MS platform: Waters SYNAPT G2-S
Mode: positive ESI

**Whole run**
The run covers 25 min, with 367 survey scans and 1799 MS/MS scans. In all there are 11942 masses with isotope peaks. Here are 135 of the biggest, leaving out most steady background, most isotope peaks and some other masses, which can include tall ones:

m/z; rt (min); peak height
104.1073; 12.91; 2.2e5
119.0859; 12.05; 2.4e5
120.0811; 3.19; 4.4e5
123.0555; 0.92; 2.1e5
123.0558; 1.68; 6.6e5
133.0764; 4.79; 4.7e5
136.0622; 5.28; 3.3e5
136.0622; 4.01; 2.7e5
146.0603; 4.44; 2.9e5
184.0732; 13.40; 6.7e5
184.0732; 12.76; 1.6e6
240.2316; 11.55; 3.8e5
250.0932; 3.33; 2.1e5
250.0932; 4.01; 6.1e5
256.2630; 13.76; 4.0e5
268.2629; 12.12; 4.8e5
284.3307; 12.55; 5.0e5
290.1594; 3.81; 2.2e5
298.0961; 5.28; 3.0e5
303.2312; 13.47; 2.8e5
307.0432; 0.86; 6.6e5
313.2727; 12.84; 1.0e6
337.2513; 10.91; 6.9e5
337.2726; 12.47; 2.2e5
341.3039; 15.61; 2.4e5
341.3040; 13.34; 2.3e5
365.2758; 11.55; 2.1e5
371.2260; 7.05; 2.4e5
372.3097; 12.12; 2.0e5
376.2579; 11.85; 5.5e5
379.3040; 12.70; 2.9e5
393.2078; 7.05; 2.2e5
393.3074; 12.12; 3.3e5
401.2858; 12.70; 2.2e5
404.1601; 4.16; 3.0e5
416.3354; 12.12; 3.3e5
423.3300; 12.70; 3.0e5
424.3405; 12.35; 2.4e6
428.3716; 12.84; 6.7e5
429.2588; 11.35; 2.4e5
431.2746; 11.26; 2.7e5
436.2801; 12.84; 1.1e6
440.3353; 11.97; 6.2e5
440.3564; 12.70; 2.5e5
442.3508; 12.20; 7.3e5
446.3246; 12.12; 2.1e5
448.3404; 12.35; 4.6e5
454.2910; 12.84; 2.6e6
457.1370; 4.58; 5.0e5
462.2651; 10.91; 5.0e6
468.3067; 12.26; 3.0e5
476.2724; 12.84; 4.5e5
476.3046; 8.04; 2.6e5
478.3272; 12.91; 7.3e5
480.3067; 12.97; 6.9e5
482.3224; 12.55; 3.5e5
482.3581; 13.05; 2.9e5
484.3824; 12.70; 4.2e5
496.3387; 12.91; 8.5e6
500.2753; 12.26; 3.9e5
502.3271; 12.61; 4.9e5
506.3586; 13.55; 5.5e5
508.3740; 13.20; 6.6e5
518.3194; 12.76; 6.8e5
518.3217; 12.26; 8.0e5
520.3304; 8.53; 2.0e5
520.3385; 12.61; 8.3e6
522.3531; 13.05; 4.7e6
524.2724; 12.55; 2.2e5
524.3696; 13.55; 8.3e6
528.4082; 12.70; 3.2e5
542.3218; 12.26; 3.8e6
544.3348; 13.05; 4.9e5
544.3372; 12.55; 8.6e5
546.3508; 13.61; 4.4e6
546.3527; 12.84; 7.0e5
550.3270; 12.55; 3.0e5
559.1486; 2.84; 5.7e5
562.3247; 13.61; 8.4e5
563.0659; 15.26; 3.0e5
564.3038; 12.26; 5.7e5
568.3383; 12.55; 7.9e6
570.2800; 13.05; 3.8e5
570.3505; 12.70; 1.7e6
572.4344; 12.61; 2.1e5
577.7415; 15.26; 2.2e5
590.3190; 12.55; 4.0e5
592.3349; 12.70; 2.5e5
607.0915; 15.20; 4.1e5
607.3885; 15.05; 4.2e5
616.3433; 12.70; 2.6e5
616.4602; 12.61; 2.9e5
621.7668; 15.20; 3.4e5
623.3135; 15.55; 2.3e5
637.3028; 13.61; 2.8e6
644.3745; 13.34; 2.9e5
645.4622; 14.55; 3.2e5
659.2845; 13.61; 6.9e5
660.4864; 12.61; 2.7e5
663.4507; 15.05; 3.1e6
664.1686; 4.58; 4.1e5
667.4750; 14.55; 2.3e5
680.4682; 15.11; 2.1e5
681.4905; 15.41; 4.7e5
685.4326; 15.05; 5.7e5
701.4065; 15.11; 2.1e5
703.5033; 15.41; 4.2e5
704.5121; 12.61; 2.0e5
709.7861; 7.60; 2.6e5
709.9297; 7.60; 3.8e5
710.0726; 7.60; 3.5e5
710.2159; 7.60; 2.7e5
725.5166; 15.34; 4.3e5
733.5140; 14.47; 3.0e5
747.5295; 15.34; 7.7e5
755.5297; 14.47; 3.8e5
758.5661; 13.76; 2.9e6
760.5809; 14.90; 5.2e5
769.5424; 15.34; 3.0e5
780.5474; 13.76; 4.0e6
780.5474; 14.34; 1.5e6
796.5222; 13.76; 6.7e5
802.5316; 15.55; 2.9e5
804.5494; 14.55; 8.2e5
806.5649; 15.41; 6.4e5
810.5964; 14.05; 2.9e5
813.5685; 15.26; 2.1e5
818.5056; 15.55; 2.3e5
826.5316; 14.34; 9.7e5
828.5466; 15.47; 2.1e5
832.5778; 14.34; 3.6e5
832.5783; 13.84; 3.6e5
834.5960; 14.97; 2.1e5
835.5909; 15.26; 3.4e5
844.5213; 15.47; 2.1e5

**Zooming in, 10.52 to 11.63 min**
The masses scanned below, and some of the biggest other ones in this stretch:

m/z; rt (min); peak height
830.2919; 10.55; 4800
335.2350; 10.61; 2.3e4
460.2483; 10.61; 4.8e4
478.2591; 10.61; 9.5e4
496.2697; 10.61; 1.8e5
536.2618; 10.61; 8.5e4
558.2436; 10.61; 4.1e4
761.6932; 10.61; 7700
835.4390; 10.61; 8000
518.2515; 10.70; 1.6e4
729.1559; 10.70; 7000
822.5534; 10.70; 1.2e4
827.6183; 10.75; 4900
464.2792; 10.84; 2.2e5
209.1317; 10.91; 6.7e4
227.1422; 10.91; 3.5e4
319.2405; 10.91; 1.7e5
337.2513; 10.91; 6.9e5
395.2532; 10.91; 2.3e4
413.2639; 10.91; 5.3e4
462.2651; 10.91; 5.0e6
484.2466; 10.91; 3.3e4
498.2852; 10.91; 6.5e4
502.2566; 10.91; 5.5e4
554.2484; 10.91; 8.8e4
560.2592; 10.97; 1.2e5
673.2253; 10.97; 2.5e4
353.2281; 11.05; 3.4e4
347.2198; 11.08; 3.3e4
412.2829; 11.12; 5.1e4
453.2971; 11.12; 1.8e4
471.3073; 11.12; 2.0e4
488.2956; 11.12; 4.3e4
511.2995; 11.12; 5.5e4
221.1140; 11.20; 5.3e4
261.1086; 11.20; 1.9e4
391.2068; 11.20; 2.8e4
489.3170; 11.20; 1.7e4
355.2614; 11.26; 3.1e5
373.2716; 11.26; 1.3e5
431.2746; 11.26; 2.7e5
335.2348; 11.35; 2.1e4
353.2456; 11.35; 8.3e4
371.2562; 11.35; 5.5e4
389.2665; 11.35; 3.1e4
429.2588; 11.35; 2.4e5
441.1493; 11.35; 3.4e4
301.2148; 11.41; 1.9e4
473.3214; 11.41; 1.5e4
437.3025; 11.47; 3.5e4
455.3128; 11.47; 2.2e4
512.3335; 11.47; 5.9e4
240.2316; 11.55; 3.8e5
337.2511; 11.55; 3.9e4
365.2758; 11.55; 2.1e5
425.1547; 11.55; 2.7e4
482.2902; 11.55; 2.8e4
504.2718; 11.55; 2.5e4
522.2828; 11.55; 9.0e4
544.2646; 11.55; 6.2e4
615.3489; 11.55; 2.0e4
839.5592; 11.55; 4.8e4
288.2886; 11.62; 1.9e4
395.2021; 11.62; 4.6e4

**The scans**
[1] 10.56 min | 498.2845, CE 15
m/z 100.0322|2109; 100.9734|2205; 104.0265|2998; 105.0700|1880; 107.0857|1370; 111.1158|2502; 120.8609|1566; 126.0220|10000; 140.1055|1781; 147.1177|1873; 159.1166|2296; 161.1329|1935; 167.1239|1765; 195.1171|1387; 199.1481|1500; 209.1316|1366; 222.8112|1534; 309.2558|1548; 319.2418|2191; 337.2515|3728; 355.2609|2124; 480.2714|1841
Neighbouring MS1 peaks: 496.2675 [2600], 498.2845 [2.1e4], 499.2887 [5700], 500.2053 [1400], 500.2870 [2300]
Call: Ion formula probably C26H44NO6S+. Class: Steroids and steroid derivatives.
Fragment ions: m/z 104.0265 C7H4O+•; m/z 105.0700 C8H9+; m/z 107.0857 C8H11+; m/z 126.0220 C2H8NO3S+; m/z 147.1177 C11H15+; m/z 159.1166 C12H15+; m/z 161.1329 C12H17+; m/z 195.1171 C15H15+; m/z 199.1481 C15H19+; m/z 209.1316 C16H17+; m/z 319.2418 C24H31+; m/z 337.2515 C24H33O+

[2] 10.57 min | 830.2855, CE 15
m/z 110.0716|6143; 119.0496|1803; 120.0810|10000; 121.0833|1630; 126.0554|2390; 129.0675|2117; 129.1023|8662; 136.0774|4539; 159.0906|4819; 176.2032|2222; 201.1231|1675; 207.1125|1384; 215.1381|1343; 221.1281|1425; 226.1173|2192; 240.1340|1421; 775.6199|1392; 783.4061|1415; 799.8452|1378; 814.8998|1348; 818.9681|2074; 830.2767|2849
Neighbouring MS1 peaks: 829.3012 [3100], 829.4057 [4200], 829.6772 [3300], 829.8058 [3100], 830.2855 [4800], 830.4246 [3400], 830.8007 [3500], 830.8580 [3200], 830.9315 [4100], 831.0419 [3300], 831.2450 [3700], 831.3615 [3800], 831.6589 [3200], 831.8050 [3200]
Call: Low-mass fragments fit 120.0810 C8H10N+. Possible markers: 120.0810 (phenylalanine immonium). The spectrum may be mixed.

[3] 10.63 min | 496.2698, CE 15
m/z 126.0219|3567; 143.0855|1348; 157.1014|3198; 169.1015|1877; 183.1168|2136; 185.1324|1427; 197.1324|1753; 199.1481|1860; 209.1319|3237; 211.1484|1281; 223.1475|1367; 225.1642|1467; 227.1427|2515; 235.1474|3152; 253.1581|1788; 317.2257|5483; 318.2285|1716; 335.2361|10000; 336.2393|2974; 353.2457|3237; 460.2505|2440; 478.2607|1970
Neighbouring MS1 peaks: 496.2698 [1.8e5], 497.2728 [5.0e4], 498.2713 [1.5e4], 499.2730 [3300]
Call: Composition C26H42NO6S+; not identified further. Class: Steroids and steroid derivatives.
Fragment ions: m/z 126.0219 C2H8NO3S+; m/z 143.0855 C11H11+; m/z 157.1014 C12H13+; m/z 169.1015 C13H13+; m/z 183.1168 C14H15+; m/z 185.1324 C14H17+; m/z 197.1324 C15H17+; m/z 199.1481 C15H19+; m/z 209.1319 C16H17+; m/z 211.1484 C16H19+; m/z 223.1475 C17H19+; m/z 225.1642 C17H21+; m/z 227.1427 C16H19O+; m/z 235.1474 C18H19+; m/z 253.1581 C18H21O+; m/z 317.2257 C24H29+; m/z 335.2361 C24H31O+; m/z 460.2505 C26H38NO4S+ loss of 2 H2O; m/z 478.2607 C26H40NO5S+ loss of H2O

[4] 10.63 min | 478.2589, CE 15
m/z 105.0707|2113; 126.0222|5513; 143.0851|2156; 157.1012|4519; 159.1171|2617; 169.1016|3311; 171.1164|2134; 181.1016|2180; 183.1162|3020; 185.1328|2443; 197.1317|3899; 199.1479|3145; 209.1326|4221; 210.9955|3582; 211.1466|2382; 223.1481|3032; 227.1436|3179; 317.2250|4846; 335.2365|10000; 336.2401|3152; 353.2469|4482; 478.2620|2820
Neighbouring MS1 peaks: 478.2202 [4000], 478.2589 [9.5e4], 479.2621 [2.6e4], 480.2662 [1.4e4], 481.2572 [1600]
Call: Appears at about the same time as scan 3, and together they fit one molecule, C26H41NO6S, as [M+H]+ there and [M+H-H2O]+ here. The ion is then C26H40NO5S+.
Fragment ions: m/z 105.0707 C8H9+; m/z 126.0222 C2H8NO3S+; m/z 143.0851 C11H11+; m/z 157.1012 C12H13+; m/z 159.1171 C12H15+; m/z 169.1016 C13H13+; m/z 171.1164 C13H15+; m/z 181.1016 C14H13+; m/z 183.1162 C14H15+; m/z 185.1328 C14H17+; m/z 197.1317 C15H17+; m/z 199.1479 C15H19+; m/z 209.1326 C16H17+; m/z 210.9955 C8H5NO4S+•; m/z 223.1481 C17H19+; m/z 227.1436 C16H19O+; m/z 317.2250 C24H29+; m/z 335.2365 C24H31O+; m/z 353.2469 C24H33O2+ loss of C2H7NO3S; m/z 478.2620 C26H40NO5S+ precursor

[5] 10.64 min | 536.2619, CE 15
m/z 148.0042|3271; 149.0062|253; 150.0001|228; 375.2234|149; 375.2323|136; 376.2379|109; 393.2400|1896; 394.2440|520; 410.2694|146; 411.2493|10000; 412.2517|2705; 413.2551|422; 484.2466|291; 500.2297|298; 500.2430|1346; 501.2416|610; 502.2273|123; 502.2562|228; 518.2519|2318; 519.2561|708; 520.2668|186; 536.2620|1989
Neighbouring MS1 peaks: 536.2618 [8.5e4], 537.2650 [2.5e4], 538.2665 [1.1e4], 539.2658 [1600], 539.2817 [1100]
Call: [M+Na]+ of C26H43NO7S; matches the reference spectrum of CC(CCC(=O)NCCS(=O)(=O)O)C1CCC2C3C(O)CC4CC(=O)CCC4(C)C3CC(O)C12C.
Fragment ions: m/z 411.2493 C24H36NaO4+ loss of C2H7NO3S; m/z 536.2620 C26H43NNaO7S+ precursor

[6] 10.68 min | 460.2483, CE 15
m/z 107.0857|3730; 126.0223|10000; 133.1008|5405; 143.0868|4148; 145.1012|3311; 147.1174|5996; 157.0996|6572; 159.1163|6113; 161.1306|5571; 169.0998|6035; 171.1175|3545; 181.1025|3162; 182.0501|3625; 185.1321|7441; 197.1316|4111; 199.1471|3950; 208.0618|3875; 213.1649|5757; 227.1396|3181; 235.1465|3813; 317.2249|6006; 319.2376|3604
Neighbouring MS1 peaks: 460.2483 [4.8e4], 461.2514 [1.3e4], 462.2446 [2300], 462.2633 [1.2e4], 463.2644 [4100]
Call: Appears at about the same time as scan 3, and together they fit one molecule, C26H41NO6S, as [M+H]+ there and [M+H-2H2O]+ here. The ion is then C26H38NO4S+.
Fragment ions: m/z 107.0857 C8H11+; m/z 126.0223 C2H8NO3S+; m/z 133.1008 C10H13+; m/z 143.0868 C11H11+; m/z 145.1012 C11H13+; m/z 147.1174 C11H15+; m/z 159.1163 C12H15+; m/z 171.1175 C13H15+; m/z 181.1025 C14H13+; m/z 185.1321 C14H17+; m/z 197.1316 C15H17+; m/z 208.0618 C10H10NO4+; m/z 213.1649 C16H21+

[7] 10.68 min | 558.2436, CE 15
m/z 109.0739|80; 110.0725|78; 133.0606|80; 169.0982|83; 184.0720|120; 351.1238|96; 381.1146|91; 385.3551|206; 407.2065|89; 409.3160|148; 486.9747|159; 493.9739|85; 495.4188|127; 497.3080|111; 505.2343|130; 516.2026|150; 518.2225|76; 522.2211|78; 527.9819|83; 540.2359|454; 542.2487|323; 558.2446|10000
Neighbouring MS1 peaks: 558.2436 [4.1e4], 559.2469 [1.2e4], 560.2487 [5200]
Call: Comes out with scan 5, and together they fit one molecule, C26H43NO7S, as [M+Na]+ there and [M+2Na-H]+ here. Without that clue: Neutral losses: H2O to 540.2359, C3H6 to 516.2026.

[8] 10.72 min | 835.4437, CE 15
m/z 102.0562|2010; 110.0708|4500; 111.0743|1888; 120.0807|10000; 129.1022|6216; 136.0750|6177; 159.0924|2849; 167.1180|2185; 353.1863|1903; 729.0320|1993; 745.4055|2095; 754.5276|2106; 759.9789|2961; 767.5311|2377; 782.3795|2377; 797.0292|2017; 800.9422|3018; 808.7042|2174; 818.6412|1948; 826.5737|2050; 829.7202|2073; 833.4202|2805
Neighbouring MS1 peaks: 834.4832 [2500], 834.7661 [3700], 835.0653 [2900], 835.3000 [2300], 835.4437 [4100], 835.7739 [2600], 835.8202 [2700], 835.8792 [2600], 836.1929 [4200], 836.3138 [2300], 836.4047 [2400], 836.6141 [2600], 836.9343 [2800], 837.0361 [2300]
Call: Low-mass fragments fit 120.0807 C8H10N+, 102.0562 C4H8NO2+. Possible markers: 120.0807 (phenylalanine immonium). The spectrum may be mixed.

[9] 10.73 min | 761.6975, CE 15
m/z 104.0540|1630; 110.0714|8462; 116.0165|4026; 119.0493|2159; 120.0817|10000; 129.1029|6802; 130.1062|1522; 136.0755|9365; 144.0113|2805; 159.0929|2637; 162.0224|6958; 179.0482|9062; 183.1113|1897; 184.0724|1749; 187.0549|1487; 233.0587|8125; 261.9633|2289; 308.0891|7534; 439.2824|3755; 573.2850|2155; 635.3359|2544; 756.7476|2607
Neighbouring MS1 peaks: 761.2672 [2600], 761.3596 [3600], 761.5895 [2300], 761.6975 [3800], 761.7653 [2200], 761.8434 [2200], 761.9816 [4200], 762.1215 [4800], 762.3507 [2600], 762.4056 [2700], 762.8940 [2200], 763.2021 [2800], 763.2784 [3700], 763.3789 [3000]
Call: Low-mass fragments fit 120.0817 C8H10N+. Possible markers: 120.0817 (phenylalanine immonium). The spectrum may be mixed.

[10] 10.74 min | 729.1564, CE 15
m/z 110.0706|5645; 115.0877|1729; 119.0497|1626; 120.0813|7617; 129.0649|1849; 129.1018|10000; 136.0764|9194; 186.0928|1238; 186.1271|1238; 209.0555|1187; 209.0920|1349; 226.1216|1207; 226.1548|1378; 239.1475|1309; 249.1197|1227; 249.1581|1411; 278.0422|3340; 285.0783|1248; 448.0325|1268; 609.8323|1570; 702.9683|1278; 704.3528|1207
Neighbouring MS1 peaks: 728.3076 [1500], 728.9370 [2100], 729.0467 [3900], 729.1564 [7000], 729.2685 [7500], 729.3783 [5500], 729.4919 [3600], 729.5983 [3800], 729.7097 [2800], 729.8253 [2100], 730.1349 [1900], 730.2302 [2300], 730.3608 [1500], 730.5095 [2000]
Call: Low-mass fragments fit 120.0813 C8H10N+, 115.0877 C5H11N2O+. Possible markers: 120.0813 (phenylalanine immonium). The spectrum may be mixed.

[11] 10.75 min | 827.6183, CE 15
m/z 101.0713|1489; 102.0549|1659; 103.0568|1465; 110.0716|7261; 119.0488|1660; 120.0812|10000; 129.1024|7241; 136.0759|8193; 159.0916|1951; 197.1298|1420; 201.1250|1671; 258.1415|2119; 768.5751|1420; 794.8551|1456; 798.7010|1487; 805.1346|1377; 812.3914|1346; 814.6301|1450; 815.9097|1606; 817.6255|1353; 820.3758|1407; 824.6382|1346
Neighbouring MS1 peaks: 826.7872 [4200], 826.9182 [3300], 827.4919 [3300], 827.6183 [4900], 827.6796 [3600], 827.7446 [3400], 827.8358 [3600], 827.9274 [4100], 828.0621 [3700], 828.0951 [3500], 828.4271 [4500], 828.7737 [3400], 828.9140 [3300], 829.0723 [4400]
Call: Low-mass fragments fit 159.0916 C10H11N2+, 120.0812 C8H10N+, 102.0549 C4H8NO2+, 101.0713 C4H9N2O+. Possible markers: 159.0916 (tryptophan immonium), 120.0812 (phenylalanine immonium). The spectrum may be mixed.

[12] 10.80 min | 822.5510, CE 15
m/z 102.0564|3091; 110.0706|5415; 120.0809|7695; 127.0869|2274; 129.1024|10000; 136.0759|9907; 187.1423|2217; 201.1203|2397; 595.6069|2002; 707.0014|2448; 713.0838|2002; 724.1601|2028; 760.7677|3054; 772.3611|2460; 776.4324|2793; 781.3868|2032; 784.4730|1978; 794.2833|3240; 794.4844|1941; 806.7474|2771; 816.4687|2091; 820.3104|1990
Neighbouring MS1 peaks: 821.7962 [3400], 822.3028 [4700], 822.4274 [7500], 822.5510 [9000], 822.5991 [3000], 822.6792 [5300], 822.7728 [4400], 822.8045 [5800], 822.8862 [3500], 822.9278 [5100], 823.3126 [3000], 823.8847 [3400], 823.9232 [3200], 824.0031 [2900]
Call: Low-mass fragments fit 120.0809 C8H10N+. Possible markers: 120.0809 (phenylalanine immonium). The spectrum may be mixed.

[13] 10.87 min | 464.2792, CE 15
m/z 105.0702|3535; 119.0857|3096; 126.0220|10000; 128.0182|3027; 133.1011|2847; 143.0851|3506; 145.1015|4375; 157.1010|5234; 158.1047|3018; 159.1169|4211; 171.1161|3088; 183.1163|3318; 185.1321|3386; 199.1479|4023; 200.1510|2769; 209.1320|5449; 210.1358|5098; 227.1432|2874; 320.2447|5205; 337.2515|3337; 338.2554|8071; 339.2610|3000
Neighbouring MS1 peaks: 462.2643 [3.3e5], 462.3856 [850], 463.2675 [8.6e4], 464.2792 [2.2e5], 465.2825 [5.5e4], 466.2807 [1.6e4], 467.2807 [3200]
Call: Tentatively Taurodeoxycholic acid, CC(CCC(=O)NCCS(=O)(=O)O)C1CCC2C3CCC4CC(O)CCC4(C)C3CC(O)C12C (C26H45NO6S, [M+H-2H2O]+). This scan alone may not settle the call.
Structure candidates, most likely first: Taurodeoxycholic acid, CC(CCC(=O)NCCS(=O)(=O)O)C1CCC2C3CCC4CC(O)CCC4(C)C3CC(O)C12C as [M+H-2H2O]+, p=61%; CC(CCC(=O)NCCS(=O)(=O)O)C1CCC2C3CC=C4CC(O)CCC4(C)C3CCC12C as [M+H-H2O]+, p=6%; other, p=33%
Fragment ions: m/z 105.0702 C8H9+; m/z 119.0857 C9H11+; m/z 126.0220 C2H8NO3S+; m/z 133.1011 C10H13+; m/z 143.0851 C11H11+; m/z 145.1015 C11H13+; m/z 157.1010 C12H13+; m/z 159.1169 C12H15+; m/z 171.1161 C13H15+; m/z 183.1163 C14H15+; m/z 185.1321 C14H17+; m/z 199.1479 C15H19+; m/z 209.1320 C16H17+; m/z 227.1432 C16H19O+; m/z 337.2515 C24H33O+

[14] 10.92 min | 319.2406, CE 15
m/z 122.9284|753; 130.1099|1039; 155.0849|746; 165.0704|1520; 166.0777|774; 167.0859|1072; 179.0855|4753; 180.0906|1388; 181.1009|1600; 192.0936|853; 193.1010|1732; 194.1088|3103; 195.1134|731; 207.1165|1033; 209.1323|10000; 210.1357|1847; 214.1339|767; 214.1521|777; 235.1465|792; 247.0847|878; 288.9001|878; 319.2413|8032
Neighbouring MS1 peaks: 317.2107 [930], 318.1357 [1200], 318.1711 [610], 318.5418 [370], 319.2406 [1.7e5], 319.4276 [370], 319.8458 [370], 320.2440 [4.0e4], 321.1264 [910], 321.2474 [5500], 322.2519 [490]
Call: Tentative formulas, best first: C24H31+ 0.84. If C24H31+: peaks explained: 209.1323 C16H17+, 207.1165 C16H15+, 193.1010 C15H13+, 181.1009 C14H13+, 179.0855 C14H11+, 167.0859 C13H11+, 165.0704 C13H9+, 155.0849 C12H11+.

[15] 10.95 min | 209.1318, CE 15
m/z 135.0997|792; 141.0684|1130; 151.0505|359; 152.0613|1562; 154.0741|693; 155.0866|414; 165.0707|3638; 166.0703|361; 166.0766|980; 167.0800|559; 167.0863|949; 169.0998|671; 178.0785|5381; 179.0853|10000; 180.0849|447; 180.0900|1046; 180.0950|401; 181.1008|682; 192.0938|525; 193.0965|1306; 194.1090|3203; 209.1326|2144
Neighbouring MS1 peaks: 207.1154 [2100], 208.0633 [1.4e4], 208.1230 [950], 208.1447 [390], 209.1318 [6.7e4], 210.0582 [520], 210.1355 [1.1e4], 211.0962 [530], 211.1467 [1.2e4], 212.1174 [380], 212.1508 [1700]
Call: This mass peaks at the same time as that of scan 1, which has this ion among its fragments, so it may be a piece formed before the scan. From this scan alone: Ion formula probably C16H17+. This ion alone may not settle the call.
Fragment ions: m/z 152.0613 C12H8+•; m/z 155.0866 C12H11+ loss of C4H6; m/z 165.0707 C13H9+ loss of C3H8; m/z 167.0863 C13H11+ loss of C3H6; m/z 179.0853 C14H11+ loss of C2H6; m/z 181.1008 C14H13+ loss of C2H4; m/z 194.1090 C15H14+•; m/z 209.1326 C16H17+ precursor

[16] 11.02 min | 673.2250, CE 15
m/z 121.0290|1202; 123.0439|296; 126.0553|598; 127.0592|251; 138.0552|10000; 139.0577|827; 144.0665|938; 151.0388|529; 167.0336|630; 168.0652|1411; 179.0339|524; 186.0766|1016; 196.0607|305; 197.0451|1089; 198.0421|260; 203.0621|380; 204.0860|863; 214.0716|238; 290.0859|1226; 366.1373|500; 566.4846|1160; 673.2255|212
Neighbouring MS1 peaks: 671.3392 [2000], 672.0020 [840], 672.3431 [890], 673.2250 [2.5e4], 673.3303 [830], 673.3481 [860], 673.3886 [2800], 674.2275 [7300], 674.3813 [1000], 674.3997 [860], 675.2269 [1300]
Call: Level 3: related to the [M+H-H2O]+ ion of 6'-SLN, CC(=O)NC1C(O)OC(CO)C(OC2OC(COC3(C(=O)O)CC(O)C(NC(C)=O)C(C(O)C(O)CO)O3)C(O)C(O)C2O)C1O, with +O (+15.9949 Da). That gives C25H41N2O19+. Most simply an extra oxygen (hydroxylated or oxidized form), position undetermined. Treat the relationship as a lead only.
Fragment ions: m/z 121.0290 C7H5O2+; m/z 126.0553 C6H8NO2+; m/z 138.0552 C7H8NO2+; m/z 144.0665 C6H10NO3+; m/z 151.0388 C8H7O3+; m/z 167.0336 C8H7O4+; m/z 168.0652 C8H10NO3+; m/z 179.0339 C9H7O4+; m/z 186.0766 C8H12NO4+; m/z 196.0607 C9H10NO4+; m/z 197.0451 C9H9O5+; m/z 204.0860 C8H14NO5+; m/z 214.0716 C9H12NO5+; m/z 673.2255 C25H41N2O19+ precursor

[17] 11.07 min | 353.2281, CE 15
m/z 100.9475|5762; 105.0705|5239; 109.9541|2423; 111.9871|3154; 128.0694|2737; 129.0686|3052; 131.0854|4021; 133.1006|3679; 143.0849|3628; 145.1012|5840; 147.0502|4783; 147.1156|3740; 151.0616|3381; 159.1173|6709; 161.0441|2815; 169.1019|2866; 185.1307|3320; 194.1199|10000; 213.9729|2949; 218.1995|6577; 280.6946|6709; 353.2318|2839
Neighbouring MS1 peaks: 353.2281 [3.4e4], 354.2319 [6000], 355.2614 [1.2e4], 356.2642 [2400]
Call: Low-mass fragments fit 169.1019 C13H13+, 159.1173 C12H15+, 145.1012 C11H13+, 131.0854 C10H11+, 105.0705 C8H9+.

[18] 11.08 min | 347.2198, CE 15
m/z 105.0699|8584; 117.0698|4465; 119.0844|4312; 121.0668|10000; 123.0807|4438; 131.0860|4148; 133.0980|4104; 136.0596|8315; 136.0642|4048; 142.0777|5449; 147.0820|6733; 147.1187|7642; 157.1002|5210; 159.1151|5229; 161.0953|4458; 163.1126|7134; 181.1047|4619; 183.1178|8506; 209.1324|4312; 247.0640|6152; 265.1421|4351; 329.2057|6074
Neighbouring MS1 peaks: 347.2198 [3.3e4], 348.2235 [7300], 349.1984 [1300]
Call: Composition C21H31O4+; not identified further. This scan alone may not settle the call.

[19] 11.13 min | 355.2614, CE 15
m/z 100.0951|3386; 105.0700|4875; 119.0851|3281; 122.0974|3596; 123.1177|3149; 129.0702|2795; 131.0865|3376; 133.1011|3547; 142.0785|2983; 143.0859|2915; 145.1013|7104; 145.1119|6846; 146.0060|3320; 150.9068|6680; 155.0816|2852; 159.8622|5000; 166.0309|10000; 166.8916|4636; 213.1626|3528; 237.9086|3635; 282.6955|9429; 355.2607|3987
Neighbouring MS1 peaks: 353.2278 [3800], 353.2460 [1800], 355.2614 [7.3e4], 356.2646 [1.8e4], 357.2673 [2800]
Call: Ion formula probably C24H35O2+. Some main peaks are unassigned, so the spectrum may be mixed.

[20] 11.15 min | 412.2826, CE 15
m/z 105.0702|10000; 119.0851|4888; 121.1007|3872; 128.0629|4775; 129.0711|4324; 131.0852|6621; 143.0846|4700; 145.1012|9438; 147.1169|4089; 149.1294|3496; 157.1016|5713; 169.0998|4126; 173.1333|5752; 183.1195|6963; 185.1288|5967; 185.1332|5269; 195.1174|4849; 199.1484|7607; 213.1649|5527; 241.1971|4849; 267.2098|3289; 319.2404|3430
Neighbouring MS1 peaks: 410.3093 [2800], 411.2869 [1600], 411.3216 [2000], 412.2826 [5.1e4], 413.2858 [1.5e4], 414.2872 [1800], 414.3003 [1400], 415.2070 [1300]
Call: Ion formula probably C26H38NO3+. This ion alone may not settle the call.
Fragment ions: m/z 105.0702 C8H9+; m/z 119.0851 C9H11+; m/z 121.1007 C9H13+; m/z 128.0629 C10H8+•; m/z 129.0711 C10H9+; m/z 131.0852 C10H11+; m/z 145.1012 C11H13+; m/z 147.1169 C11H15+; m/z 157.1016 C12H13+; m/z 173.1333 C13H17+; m/z 185.1332 C14H17+; m/z 195.1174 C15H15+; m/z 199.1484 C15H19+; m/z 213.1649 C16H21+ loss of C10H17NO3; m/z 241.1971 C18H25+ loss of C8H13NO3; m/z 267.2098 C20H27+ loss of C6H11NO3

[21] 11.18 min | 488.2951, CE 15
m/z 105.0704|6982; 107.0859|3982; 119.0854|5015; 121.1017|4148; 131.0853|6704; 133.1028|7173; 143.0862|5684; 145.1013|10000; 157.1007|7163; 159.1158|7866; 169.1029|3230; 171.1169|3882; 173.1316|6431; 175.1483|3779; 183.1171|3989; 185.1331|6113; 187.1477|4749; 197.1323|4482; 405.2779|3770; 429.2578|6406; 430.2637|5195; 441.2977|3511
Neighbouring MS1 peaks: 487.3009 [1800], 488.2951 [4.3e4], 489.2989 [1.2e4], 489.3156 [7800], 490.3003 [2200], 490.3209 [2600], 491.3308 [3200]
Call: Ion formula probably C26H43NNaO6+. This scan alone may not settle the call.
Fragment ions: m/z 105.0704 C8H9+; m/z 107.0859 C8H11+; m/z 119.0854 C9H11+; m/z 121.1017 C9H13+; m/z 131.0853 C10H11+; m/z 143.0862 C11H11+; m/z 145.1013 C11H13+; m/z 157.1007 C12H13+; m/z 169.1029 C13H13+; m/z 171.1169 C13H15+; m/z 175.1483 C13H19+; m/z 183.1171 C14H15+; m/z 185.1331 C14H17+; m/z 187.1477 C14H19+; m/z 197.1323 C15H17+

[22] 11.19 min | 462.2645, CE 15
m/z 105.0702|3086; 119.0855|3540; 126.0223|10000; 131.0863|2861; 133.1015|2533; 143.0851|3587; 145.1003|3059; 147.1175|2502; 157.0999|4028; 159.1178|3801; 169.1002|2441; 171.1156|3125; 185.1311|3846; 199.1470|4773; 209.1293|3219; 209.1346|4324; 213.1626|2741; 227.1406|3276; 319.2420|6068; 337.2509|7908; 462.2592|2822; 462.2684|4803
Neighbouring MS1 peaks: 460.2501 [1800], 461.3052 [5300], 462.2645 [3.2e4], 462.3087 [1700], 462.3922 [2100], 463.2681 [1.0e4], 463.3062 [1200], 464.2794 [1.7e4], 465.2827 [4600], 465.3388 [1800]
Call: Ion formula probably C26H40NO4S+.
Fragment ions: m/z 105.0702 C8H9+; m/z 119.0855 C9H11+; m/z 126.0223 C2H8NO3S+; m/z 131.0863 C10H11+; m/z 133.1015 C10H13+; m/z 143.0851 C11H11+; m/z 147.1175 C11H15+; m/z 159.1178 C12H15+; m/z 209.1346 C16H17+; m/z 319.2420 C24H31+; m/z 462.2684 C26H40NO4S+ precursor

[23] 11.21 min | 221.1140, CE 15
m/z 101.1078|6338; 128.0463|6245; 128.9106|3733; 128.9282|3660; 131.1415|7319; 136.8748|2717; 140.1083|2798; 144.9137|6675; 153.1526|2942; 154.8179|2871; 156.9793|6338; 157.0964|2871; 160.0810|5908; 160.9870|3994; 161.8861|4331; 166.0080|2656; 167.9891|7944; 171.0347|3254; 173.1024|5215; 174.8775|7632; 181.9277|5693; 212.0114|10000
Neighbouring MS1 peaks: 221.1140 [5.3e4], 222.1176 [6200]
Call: Low-mass fragments fit 101.1078 C5H13N2+.

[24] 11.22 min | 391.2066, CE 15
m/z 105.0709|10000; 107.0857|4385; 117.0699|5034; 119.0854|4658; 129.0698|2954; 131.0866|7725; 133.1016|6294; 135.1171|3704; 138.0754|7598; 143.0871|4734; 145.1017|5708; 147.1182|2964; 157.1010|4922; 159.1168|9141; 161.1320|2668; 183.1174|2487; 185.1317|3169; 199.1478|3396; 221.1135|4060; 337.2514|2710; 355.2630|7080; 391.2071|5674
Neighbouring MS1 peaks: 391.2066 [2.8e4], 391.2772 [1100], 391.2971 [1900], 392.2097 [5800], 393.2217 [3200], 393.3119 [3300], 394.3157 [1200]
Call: Low-mass fragments fit 159.1168 C12H15+, 147.1182 C11H15+, 145.1017 C11H13+, 143.0871 C11H11+, 135.1171 C10H15+, 133.1016 C10H13+, 131.0866 C10H11+, 129.0698 C10H9+, 119.0854 C9H11+, 117.0699 C9H9+, 107.0857 C8H11+, 105.0709 C8H9+. Tentative formulas, best first: C17H31N2O8+ 0.18.

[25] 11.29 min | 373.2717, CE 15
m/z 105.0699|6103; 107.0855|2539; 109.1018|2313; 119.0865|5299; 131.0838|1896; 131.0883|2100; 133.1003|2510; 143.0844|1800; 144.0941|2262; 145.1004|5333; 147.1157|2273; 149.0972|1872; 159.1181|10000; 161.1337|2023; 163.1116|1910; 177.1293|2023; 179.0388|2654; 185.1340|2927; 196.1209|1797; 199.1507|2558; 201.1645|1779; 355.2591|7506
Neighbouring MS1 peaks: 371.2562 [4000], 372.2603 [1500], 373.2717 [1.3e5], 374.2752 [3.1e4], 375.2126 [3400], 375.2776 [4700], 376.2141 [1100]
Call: Composition C24H37O3+; not identified further. Class: Steroids and steroid derivatives.
Structure candidates for C24H38O4 [M+H-H2O]+, most likely first: CC(CCC(=O)O)C1CCC2C3CC(=O)C4CC(O)CCC4(C)C3CCC12C, p=7%; 7alpha-hydroxy-3-oxo-5beta-cholan-24-oate, CC(CCC(=O)O)C1CCC2C3C(O)CC4CC(=O)CCC4(C)C3CCC12C, p=6%; other, p=87%
Fragment ions: m/z 105.0699 C8H9+; m/z 107.0855 C8H11+; m/z 109.1018 C8H13+; m/z 119.0865 C9H11+; m/z 144.0941 C11H12+•; m/z 145.1004 C11H13+; m/z 149.0972 C10H13O+; m/z 159.1181 C12H15+; m/z 161.1337 C12H17+; m/z 163.1116 C11H15O+; m/z 185.1340 C14H17+ loss of C10H20O3; m/z 201.1645 C15H21+ loss of C9H16O3

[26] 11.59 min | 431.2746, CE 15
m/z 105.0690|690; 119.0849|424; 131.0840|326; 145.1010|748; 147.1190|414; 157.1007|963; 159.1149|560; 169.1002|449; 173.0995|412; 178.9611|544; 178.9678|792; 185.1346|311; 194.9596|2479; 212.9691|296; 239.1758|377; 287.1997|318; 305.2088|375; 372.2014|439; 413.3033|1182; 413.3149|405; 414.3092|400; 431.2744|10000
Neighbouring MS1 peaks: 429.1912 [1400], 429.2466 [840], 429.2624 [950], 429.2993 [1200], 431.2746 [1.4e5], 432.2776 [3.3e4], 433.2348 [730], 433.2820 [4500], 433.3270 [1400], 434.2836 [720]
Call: Ion formula probably C24H40NaO5+. This spectrum alone may not be enough to confirm it.

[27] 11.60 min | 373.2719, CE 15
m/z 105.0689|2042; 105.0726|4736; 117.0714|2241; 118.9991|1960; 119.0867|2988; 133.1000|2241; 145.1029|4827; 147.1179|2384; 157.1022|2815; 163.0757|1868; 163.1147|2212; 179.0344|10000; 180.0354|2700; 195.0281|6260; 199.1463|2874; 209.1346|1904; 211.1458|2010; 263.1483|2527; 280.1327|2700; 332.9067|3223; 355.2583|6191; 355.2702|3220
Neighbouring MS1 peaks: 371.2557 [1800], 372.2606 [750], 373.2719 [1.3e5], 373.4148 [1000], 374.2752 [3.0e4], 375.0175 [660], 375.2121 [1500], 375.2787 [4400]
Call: Ion formula probably C24H37O3+. Some main peaks are unassigned, so the spectrum may be mixed.

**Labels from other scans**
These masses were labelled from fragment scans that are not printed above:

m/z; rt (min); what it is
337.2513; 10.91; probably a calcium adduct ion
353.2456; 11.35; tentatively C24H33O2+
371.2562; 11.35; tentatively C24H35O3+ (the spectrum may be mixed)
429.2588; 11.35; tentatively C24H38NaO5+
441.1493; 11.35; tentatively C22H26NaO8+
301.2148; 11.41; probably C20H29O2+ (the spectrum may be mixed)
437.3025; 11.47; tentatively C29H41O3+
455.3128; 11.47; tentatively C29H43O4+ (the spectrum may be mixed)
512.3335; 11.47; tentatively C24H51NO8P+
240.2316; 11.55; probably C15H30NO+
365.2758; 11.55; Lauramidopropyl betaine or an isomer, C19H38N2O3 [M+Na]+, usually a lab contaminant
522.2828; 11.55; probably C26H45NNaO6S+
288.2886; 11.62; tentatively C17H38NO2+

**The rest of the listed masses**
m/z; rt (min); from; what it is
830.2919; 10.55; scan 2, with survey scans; probably an isotope peak of 829.6370
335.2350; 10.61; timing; probably an in-source fragment of the molecule that gives 496.2697 (C26H41NO6S)
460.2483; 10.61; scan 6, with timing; probably [M+H-2H2O]+ of the molecule that gives 496.2697 (C26H41NO6S)
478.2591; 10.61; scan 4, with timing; probably [M+H-H2O]+ of the molecule that gives 496.2697 (C26H41NO6S)
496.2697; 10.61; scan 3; C26H42NO6S+, which with 478.2591, 460.2483 and 335.2350 fits [M+H]+ of C26H41NO6S
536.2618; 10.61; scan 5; putatively CC(CCC(=O)NCCS(=O)(=O)O)C1CCC2C3C(O)CC4CC(=O)CCC4(C)C3CC(O)C12C, C26H43NO7S [M+Na]+
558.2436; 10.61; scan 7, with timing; probably [M+2Na-H]+ of the molecule that gives 536.2618 (C26H43NO7S)
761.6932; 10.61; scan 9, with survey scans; probably an isotope peak of 761.3661
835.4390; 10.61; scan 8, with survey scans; probably an isotope peak of 833.4359
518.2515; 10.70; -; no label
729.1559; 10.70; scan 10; no label
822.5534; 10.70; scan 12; no label
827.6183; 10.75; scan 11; no label
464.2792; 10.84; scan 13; tentatively Taurodeoxycholic acid, C26H45NO6S [M+H-2H2O]+
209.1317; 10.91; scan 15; tentatively C16H17+
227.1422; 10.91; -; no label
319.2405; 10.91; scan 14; no label
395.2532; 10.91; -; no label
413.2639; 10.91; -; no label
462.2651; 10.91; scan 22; tentatively C26H40NO4S+
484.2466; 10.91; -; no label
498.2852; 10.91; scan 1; tentatively C26H44NO6S+
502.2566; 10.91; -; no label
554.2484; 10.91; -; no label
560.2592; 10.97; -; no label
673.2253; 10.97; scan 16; C25H41N2O19+
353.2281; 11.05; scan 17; no label
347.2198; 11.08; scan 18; probably C21H31O4+
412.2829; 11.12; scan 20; tentatively C26H38NO3+
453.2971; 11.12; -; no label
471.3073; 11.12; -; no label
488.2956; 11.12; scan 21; tentatively C26H43NNaO6+
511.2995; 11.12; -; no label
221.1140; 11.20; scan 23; no label
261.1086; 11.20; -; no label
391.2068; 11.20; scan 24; no label
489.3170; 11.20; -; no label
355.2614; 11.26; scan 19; tentatively C24H35O2+ (the spectrum may be mixed)
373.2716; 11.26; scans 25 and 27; C24H37O3+
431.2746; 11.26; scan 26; tentatively C24H40NaO5+
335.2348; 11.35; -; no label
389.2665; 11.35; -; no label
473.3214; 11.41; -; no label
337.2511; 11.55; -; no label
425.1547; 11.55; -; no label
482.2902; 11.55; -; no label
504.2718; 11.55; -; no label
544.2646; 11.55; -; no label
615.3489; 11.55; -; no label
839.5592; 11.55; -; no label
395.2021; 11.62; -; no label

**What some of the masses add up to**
- At 10.61 min, 2 masses probably come from one molecule, putatively CC(CCC(=O)NCCS(=O)(=O)O)C1CCC2C3C(O)CC4CC(=O)CCC4(C)C3CC(O)C12C (C26H43NO7S): 536.2618 [M+Na]+ and 558.2436 [M+2Na-H]+.
- At 10.61 min, 4 masses probably come from one molecule, C26H41NO6S: 496.2697 [M+H]+, 478.2591 [M+H-H2O]+, 460.2483 [M+H-2H2O]+ and 335.2350 fragment.